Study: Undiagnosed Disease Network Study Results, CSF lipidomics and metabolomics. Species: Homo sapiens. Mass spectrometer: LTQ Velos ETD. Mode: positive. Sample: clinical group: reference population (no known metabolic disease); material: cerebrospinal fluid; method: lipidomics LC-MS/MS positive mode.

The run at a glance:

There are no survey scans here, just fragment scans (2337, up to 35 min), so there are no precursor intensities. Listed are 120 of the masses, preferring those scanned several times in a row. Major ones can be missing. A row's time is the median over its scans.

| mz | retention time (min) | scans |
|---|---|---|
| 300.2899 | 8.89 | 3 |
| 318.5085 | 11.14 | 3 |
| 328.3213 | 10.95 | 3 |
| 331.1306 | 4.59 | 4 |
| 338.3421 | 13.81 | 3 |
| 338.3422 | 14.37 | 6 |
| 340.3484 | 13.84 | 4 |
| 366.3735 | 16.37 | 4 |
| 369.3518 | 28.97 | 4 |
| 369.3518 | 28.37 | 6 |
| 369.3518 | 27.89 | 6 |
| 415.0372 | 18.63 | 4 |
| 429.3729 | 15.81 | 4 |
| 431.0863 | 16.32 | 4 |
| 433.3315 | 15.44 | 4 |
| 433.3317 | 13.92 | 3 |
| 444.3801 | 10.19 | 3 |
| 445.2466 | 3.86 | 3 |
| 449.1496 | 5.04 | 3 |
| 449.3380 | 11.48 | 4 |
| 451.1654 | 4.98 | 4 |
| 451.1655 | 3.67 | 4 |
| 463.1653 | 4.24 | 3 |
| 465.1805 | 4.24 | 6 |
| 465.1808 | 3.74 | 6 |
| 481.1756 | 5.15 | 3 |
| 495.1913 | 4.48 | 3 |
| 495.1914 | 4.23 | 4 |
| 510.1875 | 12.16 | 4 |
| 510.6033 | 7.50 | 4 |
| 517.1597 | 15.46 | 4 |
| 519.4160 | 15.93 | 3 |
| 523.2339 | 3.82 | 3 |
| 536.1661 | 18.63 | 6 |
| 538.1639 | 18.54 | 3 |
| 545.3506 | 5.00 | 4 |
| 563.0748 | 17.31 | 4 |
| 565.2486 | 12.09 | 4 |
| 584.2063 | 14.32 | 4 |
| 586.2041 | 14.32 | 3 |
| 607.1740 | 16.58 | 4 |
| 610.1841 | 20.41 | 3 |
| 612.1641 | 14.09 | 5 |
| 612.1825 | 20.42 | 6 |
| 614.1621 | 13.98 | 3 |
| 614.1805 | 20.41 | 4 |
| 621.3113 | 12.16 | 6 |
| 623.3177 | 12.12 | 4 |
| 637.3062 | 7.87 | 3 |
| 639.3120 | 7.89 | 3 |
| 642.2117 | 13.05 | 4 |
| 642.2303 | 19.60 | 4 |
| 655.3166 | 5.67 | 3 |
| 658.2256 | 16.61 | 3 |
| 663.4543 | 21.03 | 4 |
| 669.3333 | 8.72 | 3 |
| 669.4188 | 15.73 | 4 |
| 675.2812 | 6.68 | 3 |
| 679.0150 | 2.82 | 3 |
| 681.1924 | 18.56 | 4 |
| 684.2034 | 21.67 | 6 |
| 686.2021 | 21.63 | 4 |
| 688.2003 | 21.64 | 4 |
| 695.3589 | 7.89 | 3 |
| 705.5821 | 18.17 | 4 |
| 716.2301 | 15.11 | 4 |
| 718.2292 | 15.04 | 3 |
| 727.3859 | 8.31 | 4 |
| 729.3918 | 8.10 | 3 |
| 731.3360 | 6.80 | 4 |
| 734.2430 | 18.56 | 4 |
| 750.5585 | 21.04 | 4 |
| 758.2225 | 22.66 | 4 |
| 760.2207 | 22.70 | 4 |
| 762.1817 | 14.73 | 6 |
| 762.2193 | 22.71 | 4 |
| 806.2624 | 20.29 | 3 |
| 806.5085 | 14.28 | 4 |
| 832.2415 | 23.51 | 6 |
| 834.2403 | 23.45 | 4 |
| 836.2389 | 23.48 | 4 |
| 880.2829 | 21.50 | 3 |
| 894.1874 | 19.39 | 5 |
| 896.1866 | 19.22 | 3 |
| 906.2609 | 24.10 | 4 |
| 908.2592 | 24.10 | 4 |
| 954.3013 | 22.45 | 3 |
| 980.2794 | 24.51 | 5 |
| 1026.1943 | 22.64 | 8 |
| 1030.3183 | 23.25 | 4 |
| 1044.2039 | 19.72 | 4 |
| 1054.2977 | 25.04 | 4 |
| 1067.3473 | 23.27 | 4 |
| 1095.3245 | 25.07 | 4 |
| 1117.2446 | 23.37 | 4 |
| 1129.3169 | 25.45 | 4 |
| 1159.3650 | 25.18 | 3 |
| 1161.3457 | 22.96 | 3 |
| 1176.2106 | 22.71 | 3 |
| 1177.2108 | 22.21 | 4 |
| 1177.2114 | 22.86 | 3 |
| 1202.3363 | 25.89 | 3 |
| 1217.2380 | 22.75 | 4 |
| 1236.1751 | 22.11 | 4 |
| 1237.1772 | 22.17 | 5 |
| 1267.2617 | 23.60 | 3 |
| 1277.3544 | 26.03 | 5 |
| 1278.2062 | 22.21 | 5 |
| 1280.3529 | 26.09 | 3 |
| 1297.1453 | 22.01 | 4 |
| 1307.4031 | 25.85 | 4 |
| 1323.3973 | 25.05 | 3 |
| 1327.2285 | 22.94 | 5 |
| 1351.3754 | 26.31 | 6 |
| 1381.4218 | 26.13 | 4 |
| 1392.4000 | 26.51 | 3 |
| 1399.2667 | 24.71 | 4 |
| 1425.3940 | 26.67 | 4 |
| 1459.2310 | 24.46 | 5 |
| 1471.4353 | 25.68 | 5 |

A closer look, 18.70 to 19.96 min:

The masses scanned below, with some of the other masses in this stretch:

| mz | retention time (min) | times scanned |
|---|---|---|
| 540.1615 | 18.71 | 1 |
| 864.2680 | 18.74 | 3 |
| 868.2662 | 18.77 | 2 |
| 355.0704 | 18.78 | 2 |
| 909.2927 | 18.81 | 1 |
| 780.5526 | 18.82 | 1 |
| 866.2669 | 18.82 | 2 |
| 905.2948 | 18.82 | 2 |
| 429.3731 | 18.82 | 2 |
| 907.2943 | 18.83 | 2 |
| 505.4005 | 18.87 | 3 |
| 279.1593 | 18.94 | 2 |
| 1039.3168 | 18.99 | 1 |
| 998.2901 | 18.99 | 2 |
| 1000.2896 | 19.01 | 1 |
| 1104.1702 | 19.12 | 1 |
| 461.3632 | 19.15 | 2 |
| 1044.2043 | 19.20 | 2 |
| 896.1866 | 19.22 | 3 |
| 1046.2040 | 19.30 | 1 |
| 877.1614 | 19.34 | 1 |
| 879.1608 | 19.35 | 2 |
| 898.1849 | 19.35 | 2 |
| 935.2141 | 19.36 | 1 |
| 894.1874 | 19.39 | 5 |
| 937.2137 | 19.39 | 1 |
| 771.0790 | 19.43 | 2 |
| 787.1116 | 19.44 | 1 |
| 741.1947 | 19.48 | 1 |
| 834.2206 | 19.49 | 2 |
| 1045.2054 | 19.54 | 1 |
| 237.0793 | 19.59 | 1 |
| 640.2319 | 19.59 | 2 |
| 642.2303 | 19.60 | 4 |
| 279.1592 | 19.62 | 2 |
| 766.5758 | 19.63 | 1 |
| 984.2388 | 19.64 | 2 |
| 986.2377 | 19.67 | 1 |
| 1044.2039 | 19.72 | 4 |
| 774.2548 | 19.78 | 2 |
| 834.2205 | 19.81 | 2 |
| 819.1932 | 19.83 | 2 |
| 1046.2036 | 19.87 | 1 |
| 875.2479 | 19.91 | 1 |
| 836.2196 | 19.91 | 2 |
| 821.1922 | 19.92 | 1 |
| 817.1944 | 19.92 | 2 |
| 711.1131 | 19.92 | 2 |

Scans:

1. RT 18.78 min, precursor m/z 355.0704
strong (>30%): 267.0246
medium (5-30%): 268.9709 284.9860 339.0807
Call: Likely inorganic or metal-containing ion. A better scan would help confirm this. Estimated probability 0.78.

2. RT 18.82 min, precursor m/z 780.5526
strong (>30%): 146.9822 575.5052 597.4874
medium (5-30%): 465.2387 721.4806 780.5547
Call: C42H80NNaO8P+; most likely C42H80NO8P as [M+Na]+. No structure assigned. Estimated probability 0.83. Class: Glycerophospholipids.
Peak assignments:
  m/z 146.9822 C2H5NaO4P+
  m/z 465.2387 C23H39NaO6P+
  m/z 575.5052 C37H67O4+
  m/z 721.4806 C39H71NaO8P+
  m/z 780.5547 C42H80NNaO8P+ (precursor)

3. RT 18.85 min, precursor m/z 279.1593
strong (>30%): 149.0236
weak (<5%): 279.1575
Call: C16H23O4+; most likely C16H22O4 as [M+H]+. No structure assigned. Estimated probability 0.95. Class: Benzene and substituted derivatives.
Peak assignments:
  m/z 149.0236 C8H5O3+
  m/z 279.1575 C16H23O4+ (precursor)
Chance of each structure for C16H22O4 [M+H]+:
  Dibutyl phthalate, CCCCOC(=O)c1ccccc1C(=O)OCCCC: 0.21
  Diisobutyl phthalate, CC(C)COC(=O)c1ccccc1C(=O)OCC(C)C: 0.07
  Octyl hydrogen phthalate, CCCCCCCCOC(=O)c1ccccc1C(=O)O: 0.07
  other: 0.65

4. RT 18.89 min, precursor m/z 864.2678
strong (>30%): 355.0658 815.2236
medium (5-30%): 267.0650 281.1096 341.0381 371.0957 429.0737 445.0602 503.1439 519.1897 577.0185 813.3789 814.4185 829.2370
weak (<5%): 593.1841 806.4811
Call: Likely siloxane background ion. A better scan would help confirm this. Estimated probability 0.93.

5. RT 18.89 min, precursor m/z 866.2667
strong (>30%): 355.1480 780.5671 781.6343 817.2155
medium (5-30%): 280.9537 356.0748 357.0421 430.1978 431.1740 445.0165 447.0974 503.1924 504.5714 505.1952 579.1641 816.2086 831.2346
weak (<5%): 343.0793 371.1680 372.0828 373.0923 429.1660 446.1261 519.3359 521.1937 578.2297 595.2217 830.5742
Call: Likely siloxane background ion. A better scan would help confirm this. Estimated probability 0.93.

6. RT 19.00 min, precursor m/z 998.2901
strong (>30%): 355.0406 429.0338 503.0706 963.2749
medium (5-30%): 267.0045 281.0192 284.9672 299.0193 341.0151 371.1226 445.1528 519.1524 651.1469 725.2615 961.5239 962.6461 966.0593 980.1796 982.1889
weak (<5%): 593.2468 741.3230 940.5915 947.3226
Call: Likely siloxane background ion. A better scan would help confirm this. Estimated probability 0.93.

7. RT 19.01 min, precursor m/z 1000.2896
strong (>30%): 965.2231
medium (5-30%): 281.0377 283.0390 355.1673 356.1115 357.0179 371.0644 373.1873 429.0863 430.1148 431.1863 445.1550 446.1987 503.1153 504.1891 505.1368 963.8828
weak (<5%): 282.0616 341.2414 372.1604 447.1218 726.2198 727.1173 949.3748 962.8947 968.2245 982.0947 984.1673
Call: Likely siloxane background ion. A better scan would help confirm this. Estimated probability 0.93.

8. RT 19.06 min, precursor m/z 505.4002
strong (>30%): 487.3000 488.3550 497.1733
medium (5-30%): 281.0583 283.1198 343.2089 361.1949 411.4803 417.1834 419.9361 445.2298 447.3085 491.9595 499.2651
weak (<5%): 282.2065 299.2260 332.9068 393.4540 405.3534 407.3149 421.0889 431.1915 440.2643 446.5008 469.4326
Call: Best ion formula, uncertain: C30H53N2O4+. A better scan would help confirm this. Much of the strong signal is not assigned to this ion.

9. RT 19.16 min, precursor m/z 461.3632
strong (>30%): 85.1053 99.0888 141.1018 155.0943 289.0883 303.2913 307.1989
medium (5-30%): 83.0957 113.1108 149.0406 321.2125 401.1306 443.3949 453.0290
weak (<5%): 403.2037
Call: Best ion formula, uncertain: C29H49O4+. A better scan would help confirm this. Much of the strong signal is not assigned to this ion.

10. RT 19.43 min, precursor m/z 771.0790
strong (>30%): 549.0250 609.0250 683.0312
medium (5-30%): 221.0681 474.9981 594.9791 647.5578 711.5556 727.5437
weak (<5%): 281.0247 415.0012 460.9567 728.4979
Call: Likely siloxane background ion. A better scan would help confirm this. Estimated probability 0.93.

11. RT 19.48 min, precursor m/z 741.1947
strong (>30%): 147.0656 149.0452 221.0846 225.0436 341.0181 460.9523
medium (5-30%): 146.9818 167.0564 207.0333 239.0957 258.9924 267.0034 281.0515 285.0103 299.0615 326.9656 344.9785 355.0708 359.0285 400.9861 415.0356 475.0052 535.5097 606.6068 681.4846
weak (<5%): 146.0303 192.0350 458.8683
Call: By mass alone: 167.0564 C6H7N4O2+, 147.0656 C6H11O4+.

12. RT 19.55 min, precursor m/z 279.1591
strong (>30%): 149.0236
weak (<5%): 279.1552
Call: C16H23O4+; most likely C16H22O4 as [M+H]+. No structure assigned. Estimated probability 0.95. Class: Benzene and substituted derivatives.
Peak assignments:
  m/z 149.0236 C8H5O3+

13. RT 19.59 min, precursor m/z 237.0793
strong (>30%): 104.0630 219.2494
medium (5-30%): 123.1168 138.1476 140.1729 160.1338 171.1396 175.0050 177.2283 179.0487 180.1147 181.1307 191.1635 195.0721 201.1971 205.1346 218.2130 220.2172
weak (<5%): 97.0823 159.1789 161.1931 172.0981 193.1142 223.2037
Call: No confident match or formula.

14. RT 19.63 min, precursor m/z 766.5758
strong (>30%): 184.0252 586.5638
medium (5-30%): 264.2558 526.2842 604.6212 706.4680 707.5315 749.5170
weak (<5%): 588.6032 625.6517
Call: Best ion formula, uncertain: C44H81NO7P+. A better scan would help confirm this.

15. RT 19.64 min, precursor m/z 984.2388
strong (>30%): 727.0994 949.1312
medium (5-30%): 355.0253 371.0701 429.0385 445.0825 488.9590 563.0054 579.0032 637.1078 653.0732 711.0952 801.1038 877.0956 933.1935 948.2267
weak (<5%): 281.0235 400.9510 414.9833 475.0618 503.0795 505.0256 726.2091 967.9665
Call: Likely siloxane background ion. A better scan would help confirm this. Estimated probability 0.93.

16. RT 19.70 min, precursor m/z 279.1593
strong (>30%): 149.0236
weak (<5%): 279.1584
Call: C16H23O4+; most likely C16H22O4 as [M+H]+. No structure assigned. Estimated probability 0.95. Class: Benzene and substituted derivatives.
Peak assignments:
  m/z 149.0236 C8H5O3+
  m/z 279.1584 C16H23O4+ (precursor)

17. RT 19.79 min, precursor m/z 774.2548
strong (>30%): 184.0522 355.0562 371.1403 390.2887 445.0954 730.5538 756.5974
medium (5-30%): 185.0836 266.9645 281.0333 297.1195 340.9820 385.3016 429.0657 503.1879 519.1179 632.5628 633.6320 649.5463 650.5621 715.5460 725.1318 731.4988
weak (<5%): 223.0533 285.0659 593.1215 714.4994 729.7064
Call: Likely siloxane background ion. A better scan would help confirm this. Estimated probability 0.93.

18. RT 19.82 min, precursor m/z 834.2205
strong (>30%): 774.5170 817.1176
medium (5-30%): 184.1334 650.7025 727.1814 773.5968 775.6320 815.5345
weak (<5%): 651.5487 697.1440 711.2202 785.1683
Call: Likely siloxane background ion. A better scan would help confirm this. Estimated probability 0.93.

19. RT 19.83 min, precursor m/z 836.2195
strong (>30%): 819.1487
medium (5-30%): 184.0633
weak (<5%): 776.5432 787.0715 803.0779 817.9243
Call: Likely siloxane background ion. A better scan would help confirm this. Estimated probability 0.75.

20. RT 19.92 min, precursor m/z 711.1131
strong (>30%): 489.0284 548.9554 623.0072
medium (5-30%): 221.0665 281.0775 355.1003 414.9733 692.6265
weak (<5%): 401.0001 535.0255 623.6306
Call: Likely siloxane background ion. A better scan would help confirm this. Estimated probability 0.93.

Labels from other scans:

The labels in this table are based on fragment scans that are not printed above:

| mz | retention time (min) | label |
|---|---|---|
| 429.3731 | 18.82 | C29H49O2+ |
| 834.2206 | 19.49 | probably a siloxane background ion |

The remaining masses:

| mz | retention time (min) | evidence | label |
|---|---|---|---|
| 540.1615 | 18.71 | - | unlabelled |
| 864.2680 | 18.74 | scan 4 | probably a siloxane background ion |
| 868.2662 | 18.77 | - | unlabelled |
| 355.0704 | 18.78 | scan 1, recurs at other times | probably an inorganic or metal-containing ion (perhaps background, or a peak's tail) |
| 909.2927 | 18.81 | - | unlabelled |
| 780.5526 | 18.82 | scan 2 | probably C42H80NO8P [M+Na]+ |
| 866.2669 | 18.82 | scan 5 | probably a siloxane background ion |
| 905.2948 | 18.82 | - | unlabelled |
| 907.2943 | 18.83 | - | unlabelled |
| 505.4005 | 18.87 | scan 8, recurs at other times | tentatively C30H53N2O4+ (the spectrum may be mixed) (perhaps background, or a peak's tail) |
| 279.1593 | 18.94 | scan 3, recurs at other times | probably C16H22O4 [M+H]+ (perhaps background, or a peak's tail) |
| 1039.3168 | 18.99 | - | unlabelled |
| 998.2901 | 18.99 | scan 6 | probably a siloxane background ion |
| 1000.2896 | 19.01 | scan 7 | probably a siloxane background ion |
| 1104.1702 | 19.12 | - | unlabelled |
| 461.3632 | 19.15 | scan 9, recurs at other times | tentatively C29H49O4+ (the spectrum may be mixed) (perhaps background, or a peak's tail) |
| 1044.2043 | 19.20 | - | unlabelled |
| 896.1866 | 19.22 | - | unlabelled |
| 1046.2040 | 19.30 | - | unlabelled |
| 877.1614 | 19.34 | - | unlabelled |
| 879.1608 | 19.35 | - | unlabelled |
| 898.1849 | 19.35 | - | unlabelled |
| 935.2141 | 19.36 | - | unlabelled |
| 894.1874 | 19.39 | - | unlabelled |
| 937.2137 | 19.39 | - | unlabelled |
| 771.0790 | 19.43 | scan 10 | probably a siloxane background ion |
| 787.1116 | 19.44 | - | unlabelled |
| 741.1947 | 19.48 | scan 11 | unlabelled |
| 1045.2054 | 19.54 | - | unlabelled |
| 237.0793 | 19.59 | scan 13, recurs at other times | unlabelled (perhaps background, or a peak's tail) |
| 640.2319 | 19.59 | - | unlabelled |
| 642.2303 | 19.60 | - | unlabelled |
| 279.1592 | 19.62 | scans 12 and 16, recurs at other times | probably C16H22O4 [M+H]+ (perhaps background, or a peak's tail) |
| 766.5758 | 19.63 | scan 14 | tentatively C44H81NO7P+ |
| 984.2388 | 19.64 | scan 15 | probably a siloxane background ion |
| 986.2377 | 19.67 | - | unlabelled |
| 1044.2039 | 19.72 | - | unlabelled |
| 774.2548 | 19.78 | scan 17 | probably a siloxane background ion |
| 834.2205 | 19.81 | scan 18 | probably a siloxane background ion |
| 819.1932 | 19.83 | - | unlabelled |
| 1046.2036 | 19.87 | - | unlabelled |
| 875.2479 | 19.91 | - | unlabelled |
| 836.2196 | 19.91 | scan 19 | probably a siloxane background ion |
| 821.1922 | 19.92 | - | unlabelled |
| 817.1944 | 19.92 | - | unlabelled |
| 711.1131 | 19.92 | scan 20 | probably a siloxane background ion |